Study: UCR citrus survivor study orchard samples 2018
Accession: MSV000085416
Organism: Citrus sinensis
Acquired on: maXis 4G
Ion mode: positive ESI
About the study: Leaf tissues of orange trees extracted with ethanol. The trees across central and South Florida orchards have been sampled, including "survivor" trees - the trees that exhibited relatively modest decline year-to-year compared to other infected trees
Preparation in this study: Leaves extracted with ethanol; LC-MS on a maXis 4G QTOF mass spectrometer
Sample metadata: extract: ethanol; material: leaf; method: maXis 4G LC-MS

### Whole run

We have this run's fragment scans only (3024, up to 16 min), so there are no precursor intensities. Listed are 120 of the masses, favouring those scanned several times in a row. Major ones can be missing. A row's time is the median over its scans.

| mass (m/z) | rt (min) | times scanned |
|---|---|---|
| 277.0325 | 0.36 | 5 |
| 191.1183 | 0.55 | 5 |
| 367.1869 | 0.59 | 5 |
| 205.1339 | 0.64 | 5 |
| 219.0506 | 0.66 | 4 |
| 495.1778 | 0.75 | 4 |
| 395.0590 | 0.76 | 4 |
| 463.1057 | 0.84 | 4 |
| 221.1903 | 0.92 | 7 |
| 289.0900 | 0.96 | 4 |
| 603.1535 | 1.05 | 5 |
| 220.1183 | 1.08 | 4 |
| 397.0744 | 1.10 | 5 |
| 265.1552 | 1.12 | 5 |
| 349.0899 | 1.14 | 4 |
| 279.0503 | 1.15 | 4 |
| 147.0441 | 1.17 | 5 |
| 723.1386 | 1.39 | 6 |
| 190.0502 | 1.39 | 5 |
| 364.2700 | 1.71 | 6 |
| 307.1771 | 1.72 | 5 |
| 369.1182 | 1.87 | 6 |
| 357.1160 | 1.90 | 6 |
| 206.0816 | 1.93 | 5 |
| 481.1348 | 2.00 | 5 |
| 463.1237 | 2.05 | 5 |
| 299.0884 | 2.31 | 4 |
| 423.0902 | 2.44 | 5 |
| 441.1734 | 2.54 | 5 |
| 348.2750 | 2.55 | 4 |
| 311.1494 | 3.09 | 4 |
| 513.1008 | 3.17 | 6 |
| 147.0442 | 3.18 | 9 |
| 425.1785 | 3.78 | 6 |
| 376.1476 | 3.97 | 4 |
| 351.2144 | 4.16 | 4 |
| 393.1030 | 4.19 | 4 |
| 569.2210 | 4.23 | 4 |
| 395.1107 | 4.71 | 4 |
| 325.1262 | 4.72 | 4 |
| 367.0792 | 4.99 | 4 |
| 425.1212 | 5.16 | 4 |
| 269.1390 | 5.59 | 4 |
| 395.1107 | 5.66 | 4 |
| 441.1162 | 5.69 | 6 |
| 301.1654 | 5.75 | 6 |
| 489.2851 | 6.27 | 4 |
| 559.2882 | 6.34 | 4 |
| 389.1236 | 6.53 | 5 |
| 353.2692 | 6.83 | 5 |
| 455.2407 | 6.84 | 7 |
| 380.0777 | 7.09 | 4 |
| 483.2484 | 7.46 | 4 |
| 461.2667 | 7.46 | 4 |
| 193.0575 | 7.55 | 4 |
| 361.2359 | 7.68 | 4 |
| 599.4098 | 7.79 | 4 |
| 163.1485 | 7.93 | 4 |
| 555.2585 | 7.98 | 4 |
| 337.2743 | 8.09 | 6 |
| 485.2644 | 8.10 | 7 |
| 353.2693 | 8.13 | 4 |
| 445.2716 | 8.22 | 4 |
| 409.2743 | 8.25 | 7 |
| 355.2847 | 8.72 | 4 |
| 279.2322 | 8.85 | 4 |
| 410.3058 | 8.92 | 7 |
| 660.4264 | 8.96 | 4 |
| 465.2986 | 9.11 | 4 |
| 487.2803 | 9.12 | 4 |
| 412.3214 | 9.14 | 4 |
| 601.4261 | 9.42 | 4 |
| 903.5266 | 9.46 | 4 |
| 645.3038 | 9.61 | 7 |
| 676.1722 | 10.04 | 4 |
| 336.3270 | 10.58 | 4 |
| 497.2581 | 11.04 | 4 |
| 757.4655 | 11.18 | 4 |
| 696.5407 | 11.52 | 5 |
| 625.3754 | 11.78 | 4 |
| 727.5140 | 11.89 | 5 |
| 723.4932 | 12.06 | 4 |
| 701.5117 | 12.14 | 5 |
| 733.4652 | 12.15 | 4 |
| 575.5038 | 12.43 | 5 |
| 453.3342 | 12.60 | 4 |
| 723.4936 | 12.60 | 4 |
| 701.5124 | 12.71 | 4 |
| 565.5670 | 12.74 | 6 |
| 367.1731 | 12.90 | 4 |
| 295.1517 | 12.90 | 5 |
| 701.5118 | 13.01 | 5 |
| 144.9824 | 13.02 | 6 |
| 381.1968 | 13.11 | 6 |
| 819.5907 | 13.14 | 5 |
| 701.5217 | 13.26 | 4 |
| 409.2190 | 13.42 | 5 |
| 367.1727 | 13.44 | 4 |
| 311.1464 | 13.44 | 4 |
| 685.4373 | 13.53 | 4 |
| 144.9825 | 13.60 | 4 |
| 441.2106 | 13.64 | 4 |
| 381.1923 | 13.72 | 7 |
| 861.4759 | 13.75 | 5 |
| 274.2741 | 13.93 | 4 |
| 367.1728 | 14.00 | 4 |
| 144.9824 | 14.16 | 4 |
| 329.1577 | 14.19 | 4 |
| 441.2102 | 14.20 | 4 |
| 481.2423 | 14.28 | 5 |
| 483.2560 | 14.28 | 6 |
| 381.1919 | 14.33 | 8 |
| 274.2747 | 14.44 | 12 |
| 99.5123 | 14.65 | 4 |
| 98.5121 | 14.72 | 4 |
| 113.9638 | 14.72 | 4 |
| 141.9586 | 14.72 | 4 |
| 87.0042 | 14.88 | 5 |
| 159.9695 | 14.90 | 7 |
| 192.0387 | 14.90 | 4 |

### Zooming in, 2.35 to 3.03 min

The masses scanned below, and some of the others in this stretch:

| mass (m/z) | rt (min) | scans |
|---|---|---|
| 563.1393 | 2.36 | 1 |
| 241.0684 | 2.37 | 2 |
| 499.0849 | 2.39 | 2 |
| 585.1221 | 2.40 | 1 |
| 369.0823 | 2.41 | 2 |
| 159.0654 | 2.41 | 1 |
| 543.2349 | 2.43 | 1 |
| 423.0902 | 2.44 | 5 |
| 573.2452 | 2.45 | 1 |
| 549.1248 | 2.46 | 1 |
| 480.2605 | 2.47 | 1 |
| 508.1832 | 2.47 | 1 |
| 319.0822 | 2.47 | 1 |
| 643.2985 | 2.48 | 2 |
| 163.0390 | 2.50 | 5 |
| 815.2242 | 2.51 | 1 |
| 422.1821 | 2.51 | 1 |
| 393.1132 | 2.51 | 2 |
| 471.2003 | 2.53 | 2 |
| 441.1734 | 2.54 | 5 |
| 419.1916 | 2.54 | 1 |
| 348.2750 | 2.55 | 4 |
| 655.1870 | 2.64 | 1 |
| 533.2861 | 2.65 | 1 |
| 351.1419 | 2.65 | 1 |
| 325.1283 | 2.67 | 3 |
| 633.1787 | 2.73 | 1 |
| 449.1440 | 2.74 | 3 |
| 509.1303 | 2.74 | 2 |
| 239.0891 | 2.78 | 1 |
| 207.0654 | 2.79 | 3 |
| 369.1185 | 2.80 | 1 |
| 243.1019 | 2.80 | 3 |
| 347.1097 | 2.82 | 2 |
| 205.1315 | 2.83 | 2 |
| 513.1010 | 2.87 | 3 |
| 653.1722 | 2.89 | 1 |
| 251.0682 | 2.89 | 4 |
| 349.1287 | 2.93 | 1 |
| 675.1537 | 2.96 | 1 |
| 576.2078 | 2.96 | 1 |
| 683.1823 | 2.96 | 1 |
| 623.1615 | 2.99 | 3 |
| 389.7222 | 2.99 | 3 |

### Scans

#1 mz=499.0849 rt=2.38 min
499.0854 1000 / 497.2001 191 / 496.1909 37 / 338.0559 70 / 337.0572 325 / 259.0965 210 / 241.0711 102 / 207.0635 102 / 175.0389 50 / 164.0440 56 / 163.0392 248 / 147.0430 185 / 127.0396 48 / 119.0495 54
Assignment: Ion formula probably C22H20NaO12+.

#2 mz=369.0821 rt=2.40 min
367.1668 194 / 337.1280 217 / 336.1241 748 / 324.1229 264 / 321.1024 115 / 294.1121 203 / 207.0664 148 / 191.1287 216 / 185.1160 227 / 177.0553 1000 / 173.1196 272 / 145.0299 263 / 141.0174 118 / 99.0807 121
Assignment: Ion formula probably C16H17O10+. Much of the strong signal is not assigned to this ion.

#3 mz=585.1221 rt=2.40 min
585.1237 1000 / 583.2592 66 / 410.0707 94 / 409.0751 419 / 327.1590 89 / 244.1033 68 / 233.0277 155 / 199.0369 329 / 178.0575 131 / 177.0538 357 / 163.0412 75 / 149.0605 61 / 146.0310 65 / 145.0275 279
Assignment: The ion is C26H26NaO14+.
Assigned peaks:
- 585.1237: C26H26NaO14+ (precursor)
- 327.1590: C20H23O4+
- 233.0277: C6H10NaO8+
- 199.0369: C10H8NaO3+
- 177.0538: C10H9O3+
- 149.0605: C9H9O2+
- 145.0275: C9H5O2+

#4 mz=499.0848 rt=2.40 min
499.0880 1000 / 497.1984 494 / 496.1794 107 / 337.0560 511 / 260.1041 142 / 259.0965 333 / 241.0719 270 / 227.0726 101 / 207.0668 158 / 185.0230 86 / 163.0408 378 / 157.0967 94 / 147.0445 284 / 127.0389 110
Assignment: Small ions: 157.0967 C7H13N2O2+, 127.0389 C6H7O3+. Formula: undetermined. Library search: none.

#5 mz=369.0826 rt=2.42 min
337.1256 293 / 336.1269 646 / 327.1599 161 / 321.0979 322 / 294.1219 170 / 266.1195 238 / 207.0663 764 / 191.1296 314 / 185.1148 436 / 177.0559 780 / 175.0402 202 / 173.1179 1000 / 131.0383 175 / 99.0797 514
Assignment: Ion formula probably C16H17O10+. A better scan would help confirm this.

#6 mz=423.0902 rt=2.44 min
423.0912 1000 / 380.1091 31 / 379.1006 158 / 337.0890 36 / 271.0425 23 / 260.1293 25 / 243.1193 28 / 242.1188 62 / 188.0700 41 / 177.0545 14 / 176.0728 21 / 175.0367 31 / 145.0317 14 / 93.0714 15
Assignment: C17H20NaO11+; most likely C17H20O11 as [M+Na]+. No structure assigned. A better scan would help confirm this.
Assigned peaks:
- 423.0912: C17H20NaO11+ (precursor)
- 379.1006: C16H20NaO9+ loss of CO2
- 337.0890: C14H18NaO8+ loss of C3H2O3
- 271.0425: C9H12NaO8+
- 177.0545: C10H9O3+
- 175.0367: C8H8NaO3+
Candidates for C17H20O11 [M+Na]+, with the chance of each:
- COC(=O)c1ccccc1OC1OC(COC(=O)CC(=O)O)C(O)C(O)C1O (in silico) (0.19)
- not listed (0.81)

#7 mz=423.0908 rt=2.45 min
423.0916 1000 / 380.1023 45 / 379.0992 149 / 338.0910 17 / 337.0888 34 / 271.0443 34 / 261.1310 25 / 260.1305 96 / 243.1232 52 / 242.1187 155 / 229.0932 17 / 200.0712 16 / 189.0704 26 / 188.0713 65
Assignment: C17H20NaO11+; most likely C17H20O11 as [M+Na]+. No structure assigned.

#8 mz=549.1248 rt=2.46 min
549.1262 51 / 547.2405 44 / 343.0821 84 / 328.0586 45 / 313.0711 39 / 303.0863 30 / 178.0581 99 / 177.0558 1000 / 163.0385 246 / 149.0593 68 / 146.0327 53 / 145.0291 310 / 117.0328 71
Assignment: C25H25O14+; most likely C25H24O14 as [M+H]+. No structure assigned.

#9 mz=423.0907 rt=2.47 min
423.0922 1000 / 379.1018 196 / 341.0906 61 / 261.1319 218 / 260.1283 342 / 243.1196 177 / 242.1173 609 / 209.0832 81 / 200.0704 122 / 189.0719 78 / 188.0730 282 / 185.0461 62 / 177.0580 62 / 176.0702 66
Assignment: The ion is C17H20NaO11+. A better scan would help confirm this.

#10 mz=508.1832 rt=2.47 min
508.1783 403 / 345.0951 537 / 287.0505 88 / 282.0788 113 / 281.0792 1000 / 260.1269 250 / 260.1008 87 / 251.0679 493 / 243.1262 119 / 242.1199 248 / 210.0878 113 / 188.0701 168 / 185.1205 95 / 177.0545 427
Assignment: Ion formula probably C24H30NO11+. A better scan would help confirm this.

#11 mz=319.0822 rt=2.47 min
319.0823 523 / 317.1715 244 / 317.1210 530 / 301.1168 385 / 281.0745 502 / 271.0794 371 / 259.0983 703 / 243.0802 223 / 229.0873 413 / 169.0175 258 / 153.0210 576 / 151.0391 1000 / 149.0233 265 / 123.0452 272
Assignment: Mass differences fit CH4S to 271.0794. Formula: undetermined. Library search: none.

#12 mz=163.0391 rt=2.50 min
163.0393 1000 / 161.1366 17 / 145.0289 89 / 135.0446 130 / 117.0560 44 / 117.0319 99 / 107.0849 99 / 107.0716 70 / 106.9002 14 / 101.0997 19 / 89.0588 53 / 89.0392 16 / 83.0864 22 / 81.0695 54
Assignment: The ion is C9H7O3+.

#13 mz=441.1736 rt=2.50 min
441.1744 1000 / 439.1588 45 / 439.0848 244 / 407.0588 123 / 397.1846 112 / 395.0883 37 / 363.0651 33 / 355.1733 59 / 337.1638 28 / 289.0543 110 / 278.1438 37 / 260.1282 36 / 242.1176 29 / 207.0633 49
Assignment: C19H30NaO10+; most likely C19H30O10 as [M+Na]+. No structure assigned.

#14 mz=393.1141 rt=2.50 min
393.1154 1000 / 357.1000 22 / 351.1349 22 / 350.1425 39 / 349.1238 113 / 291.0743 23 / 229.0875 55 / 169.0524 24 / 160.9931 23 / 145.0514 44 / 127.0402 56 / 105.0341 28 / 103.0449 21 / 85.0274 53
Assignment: Ion formula probably C17H22NaO9+. A better scan would help confirm this.

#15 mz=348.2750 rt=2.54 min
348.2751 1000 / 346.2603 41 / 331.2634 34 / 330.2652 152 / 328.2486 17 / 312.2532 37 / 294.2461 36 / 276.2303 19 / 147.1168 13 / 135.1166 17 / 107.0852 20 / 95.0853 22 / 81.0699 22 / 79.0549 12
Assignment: C18H38NO5+; most likely C18H37NO5 as [M+H]+. No structure assigned.

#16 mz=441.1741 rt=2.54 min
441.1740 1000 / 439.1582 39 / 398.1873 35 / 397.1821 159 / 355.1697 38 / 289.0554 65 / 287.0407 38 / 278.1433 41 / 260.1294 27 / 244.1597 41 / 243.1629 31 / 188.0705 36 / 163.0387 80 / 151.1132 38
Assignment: Ion formula probably C19H30NaO10+.

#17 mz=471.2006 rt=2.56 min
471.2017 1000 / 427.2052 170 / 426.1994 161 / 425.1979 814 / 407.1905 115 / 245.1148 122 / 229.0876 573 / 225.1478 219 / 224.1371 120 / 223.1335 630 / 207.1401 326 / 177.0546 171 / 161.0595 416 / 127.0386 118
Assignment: Ion formula probably C26H31O8+.

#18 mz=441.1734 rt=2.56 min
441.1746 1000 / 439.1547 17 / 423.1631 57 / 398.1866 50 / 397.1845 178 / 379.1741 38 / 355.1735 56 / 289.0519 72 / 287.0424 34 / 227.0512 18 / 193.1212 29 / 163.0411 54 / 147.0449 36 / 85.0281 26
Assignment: C19H30NaO10+; most likely C19H30O10 as [M+Na]+. No structure assigned. A better scan would help confirm this.
Assigned peaks:
- 441.1746: C19H30NaO10+ (precursor)
- 423.1631: C19H28NaO9+ loss of H2O
- 397.1845: C18H30NaO8+ loss of CO2
- 379.1741: C18H28NaO7+ loss of CH2O3
- 355.1735: C16H28NaO7+ loss of C3H2O3
- 147.0449: C9H7O2+
- 85.0281: C4H5O2+
Candidates for C19H30O10 [M+Na]+, with the chance of each:
- CC(C)C1=CC(OC2OC(COC(=O)CC(=O)O)C(O)C(O)C2O)C(C)(O)CC1 (0.15)
- C=CC(C)(O)CCC=C(C)COC1OC(COC(=O)CC(=O)O)C(O)C(O)C1O (in silico) (0.04)
- not listed (0.81)

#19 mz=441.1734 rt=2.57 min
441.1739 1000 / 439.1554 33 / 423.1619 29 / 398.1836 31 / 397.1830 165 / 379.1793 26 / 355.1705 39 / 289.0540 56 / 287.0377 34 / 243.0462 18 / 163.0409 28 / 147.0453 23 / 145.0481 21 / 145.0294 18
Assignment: C19H30NaO10+; most likely C19H30O10 as [M+Na]+. No structure assigned. A better scan would help confirm this.
Assigned peaks:
- 441.1739: C19H30NaO10+ (precursor)
- 423.1619: C19H28NaO9+ loss of H2O
- 397.1830: C18H30NaO8+ loss of CO2
- 289.0540: C9H14NaO9+
- 287.0377: C9H12NaO9+
- 145.0481: C4H10NaO4+
- 145.0294: C9H5O2+
Candidates for C19H30O10 [M+Na]+, with the chance of each:
- CC(C)C1=CC(OC2OC(COC(=O)CC(=O)O)C(O)C(O)C2O)C(C)(O)CC1 (0.15)
- C=CC(C)(O)CCC=C(C)COC1OC(COC(=O)CC(=O)O)C(O)C(O)C1O (in silico) (0.04)
- not listed (0.81)

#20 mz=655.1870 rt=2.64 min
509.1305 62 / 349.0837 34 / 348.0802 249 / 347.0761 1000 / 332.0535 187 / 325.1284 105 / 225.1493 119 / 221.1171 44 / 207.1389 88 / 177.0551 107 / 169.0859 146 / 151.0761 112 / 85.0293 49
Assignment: The ion is C29H35O17+. Likely class: Flavonoids.
Assigned peaks:
- 509.1305: C23H25O13+
- 347.0761: C17H15O8+
- 332.0535: C16H12O8+•
- 325.1284: C16H21O7+
- 225.1493: C13H21O3+
- 221.1171: C13H17O3+
- 207.1389: C13H19O2+
- 177.0551: C10H9O3+
- 169.0859: C9H13O3+
- 151.0761: C9H11O2+
- 85.0293: C4H5O2+

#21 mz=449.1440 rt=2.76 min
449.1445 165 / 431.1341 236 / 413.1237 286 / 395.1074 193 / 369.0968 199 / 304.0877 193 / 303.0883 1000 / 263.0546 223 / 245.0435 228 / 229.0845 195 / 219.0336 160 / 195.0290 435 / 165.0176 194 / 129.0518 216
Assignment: C22H25O10+; most likely C22H24O10 as [M+H]+. No structure assigned.

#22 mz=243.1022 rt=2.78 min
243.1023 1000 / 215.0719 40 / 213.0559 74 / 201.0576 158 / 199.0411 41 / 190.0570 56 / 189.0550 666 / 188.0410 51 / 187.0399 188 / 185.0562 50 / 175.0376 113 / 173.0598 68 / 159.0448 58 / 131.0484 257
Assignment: Mass differences fit C4H8 to 187.0399. Formula: undetermined. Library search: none.

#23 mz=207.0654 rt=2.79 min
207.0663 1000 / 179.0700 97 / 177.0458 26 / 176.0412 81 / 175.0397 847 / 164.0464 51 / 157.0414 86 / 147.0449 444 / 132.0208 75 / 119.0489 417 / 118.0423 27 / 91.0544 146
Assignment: Likely Sinapic acid, COc1cc(C=CC(=O)O)cc(OC)c1O (C11H12O5, [M+H-H2O]+). Likely class: Cinnamic acids and derivatives.
Assigned peaks:
- 207.0663: C11H11O4+ (precursor)
- 179.0700: C10H11O3+ loss of CO
- 175.0397: C10H7O3+ loss of CH4O
- 147.0449: C9H7O2+ coumaroyl acylium
- 119.0489: C8H7O+ loss of C3H4O3
- 91.0544: C7H7+ benzyl/tropylium
Candidates for C11H12O5 [M+H-H2O]+, with the chance of each:
- Sinapic acid, COc1cc(C=CC(=O)O)cc(OC)c1O (0.82)
- not listed (0.18)

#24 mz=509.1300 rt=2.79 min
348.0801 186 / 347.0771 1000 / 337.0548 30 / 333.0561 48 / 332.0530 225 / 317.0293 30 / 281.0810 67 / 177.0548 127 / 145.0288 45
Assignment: C23H25O13+; most likely C23H24O13 as [M+H]+. No structure assigned.
Assigned peaks:
- 347.0771: C17H15O8+
- 332.0530: C16H12O8+•
- 281.0810: C17H13O4+
- 177.0548: C10H9O3+
- 145.0288: C9H5O2+

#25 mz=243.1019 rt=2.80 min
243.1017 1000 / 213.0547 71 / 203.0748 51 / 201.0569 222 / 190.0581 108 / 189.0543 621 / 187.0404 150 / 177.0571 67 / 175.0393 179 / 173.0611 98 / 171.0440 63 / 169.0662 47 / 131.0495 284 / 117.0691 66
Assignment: The ion is C15H15O3+. A better scan would help confirm this.
Assigned peaks:
- 243.1017: C15H15O3+ (precursor)
- 213.0547: C13H9O3+ loss of C2H6
- 189.0543: C11H9O3+ loss of C4H6
- 175.0393: C10H7O3+ loss of C5H8
- 171.0440: C11H7O2+ loss of C4H8O
- 131.0495: C9H7O+
- 117.0691: C9H9+

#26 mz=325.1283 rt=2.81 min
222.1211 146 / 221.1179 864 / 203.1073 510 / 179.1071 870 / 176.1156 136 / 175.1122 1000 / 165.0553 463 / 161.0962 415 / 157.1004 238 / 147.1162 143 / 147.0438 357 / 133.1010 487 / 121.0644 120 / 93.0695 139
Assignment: C16H21O7+; most likely C16H20O7 as [M+H]+. No structure assigned.
Assigned peaks:
- 221.1179: C13H17O3+
- 203.1073: C13H15O2+
- 179.1071: C11H15O2+
- 175.1122: C12H15O+
- 165.0553: C9H9O3+
- 161.0962: C11H13O+
- 157.1004: C12H13+
- 147.1162: C11H15+
- 147.0438: C9H7O2+
- 133.1010: C10H13+
- 121.0644: C8H9O+
- 93.0695: C7H9+

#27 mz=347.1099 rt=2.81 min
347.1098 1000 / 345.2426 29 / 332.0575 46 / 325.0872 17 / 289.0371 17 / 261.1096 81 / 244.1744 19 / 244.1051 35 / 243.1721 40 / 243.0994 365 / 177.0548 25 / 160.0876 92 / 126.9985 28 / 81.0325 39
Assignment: Ion formula probably C16H20NaO7+.
Assigned peaks:
- 347.1098: C16H20NaO7+ (precursor)
- 261.1096: C13H18NaO4+ loss of C3H2O3
- 243.0994: C13H16NaO3+
- 177.0548: C10H9O3+
- 160.0876: C11H12O+•

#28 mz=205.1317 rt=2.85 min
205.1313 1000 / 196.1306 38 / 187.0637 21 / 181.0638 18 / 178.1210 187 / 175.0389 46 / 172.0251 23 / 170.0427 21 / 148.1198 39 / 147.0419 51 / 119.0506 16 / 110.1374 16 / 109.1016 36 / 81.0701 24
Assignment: The ion is C10H18N2NaO+. A better scan would help confirm this.
Assigned peaks:
- 205.1313: C10H18N2NaO+ (precursor)
- 178.1210: C9H17NNaO+ loss of HCN
- 109.1016: C8H13+ loss of C2H5N2NaO
- 81.0701: C6H9+

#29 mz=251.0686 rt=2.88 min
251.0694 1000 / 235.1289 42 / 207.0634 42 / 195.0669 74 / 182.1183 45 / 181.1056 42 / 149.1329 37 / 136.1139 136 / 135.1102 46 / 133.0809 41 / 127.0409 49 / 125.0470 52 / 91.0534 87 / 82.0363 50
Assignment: Ion formula probably C14H12NaO3+. This ion alone may not settle the call.

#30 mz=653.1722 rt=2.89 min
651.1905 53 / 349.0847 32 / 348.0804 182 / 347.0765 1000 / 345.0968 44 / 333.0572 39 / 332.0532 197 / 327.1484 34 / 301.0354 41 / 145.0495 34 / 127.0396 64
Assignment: C29H33O17+; most likely C29H32O17 as [M+H]+. No structure assigned.
Assigned peaks:
- 347.0765: C17H15O8+
- 345.0968: C18H17O7+
- 332.0532: C16H12O8+•
- 127.0396: C6H7O3+
Candidates for C29H32O17 [M+H]+, with the chance of each:
- COc1cc(-c2oc3c(OC)c(O)cc(O)c3c(=O)c2OC2OC(COC(=O)CC(C)(O)CC(=O)O)C(O)C(O)C2O)ccc1O (0.29)
- COc1cc(-c2oc3cc(O)c(OC)c(O)c3c(=O)c2OC2OC(COC(=O)CC(C)(O)CC(=O)O)C(O)C(O)C2O)ccc1O (in silico) (0.07)
- not listed (0.64)

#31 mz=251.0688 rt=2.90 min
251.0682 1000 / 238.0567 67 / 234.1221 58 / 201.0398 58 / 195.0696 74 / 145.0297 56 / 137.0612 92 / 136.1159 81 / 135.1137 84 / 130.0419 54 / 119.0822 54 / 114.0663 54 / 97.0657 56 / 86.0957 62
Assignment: Formula: undetermined. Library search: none.

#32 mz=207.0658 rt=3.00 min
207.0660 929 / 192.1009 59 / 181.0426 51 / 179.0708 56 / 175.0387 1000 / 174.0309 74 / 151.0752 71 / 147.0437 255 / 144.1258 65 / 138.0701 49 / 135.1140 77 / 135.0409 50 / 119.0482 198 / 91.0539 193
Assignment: The ion is C11H11O4+. A better scan would help confirm this.
Assigned peaks:
- 207.0660: C11H11O4+ (precursor)
- 179.0708: C10H11O3+ loss of CO
- 175.0387: C10H7O3+ loss of CH4O
- 151.0752: C9H11O2+ loss of C2O2
- 147.0437: C9H7O2+ loss of C2H4O2
- 119.0482: C8H7O+ loss of C3H4O3
- 91.0539: C7H7+

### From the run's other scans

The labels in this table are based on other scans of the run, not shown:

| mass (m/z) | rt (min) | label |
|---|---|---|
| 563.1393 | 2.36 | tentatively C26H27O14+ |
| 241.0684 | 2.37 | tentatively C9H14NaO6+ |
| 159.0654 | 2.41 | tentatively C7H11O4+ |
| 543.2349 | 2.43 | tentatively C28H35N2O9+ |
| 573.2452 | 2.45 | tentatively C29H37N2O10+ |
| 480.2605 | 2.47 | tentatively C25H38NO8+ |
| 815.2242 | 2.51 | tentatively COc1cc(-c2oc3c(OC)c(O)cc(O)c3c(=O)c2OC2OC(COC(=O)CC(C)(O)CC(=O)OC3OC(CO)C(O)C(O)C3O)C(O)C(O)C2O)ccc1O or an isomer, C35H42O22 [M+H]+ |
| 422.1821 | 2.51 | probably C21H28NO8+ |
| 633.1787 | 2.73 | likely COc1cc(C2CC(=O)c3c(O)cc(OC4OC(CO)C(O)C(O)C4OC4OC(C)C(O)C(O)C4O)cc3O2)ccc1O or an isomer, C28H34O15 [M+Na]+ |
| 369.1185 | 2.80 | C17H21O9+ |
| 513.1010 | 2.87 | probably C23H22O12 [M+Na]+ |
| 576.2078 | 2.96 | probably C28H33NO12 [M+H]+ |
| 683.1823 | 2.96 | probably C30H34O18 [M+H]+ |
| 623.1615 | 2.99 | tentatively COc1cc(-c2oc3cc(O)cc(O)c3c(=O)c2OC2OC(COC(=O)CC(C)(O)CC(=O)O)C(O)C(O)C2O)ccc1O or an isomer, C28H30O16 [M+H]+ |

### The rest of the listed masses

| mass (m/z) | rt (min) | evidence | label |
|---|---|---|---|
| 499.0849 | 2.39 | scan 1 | tentatively C22H20NaO12+ |
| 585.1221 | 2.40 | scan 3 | C26H26NaO14+ |
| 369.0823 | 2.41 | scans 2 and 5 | tentatively C16H17O10+ (the spectrum may be mixed) |
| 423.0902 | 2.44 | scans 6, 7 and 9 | probably C17H20O11 [M+Na]+ |
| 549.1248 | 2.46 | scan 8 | probably C25H24O14 [M+H]+ |
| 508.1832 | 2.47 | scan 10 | tentatively C24H30NO11+ |
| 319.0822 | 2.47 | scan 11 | unassigned |
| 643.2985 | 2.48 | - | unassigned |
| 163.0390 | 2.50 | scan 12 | probably C9H7O3+ |
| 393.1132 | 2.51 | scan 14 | tentatively C17H22NaO9+ |
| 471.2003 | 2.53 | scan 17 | tentatively C26H31O8+ |
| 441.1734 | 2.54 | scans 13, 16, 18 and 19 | probably C19H30O10 [M+Na]+ |
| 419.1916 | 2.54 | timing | probably [M+H]+ of the molecule that gives 441.1734 (C19H30O10) |
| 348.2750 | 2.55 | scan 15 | probably C18H37NO5 [M+H]+ |
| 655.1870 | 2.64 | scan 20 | C29H35O17+ |
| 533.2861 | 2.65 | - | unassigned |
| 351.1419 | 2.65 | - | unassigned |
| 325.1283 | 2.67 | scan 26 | probably C16H20O7 [M+H]+ |
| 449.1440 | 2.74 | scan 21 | probably C22H24O10 [M+H]+ |
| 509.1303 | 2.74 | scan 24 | probably C23H24O13 [M+H]+ |
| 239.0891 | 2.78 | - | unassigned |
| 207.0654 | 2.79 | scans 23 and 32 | likely Sinapic acid, C11H12O5 [M+H-H2O]+ |
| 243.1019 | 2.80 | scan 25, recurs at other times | probably C15H15O3+ (perhaps background, or a peak's tail) |
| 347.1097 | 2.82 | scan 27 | tentatively C16H20NaO7+ |
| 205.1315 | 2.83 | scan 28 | probably C10H18N2NaO+ |
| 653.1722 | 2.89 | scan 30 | probably C29H32O17 [M+H]+ |
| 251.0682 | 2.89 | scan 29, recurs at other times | tentatively C14H12NaO3+ (perhaps background, or a peak's tail) |
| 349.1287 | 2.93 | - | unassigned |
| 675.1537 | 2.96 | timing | probably [M+Na]+ of the molecule that gives 653.1722 (C29H32O17) |
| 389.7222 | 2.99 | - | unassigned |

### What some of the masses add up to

- At 2.54 min, 2 masses probably come from one molecule, C19H30O10: 441.1734 [M+Na]+ and 419.1916 [M+H]+.
- At 2.89 min, 2 masses probably come from one molecule, C29H32O17: 653.1722 [M+H]+ and 675.1537 [M+Na]+.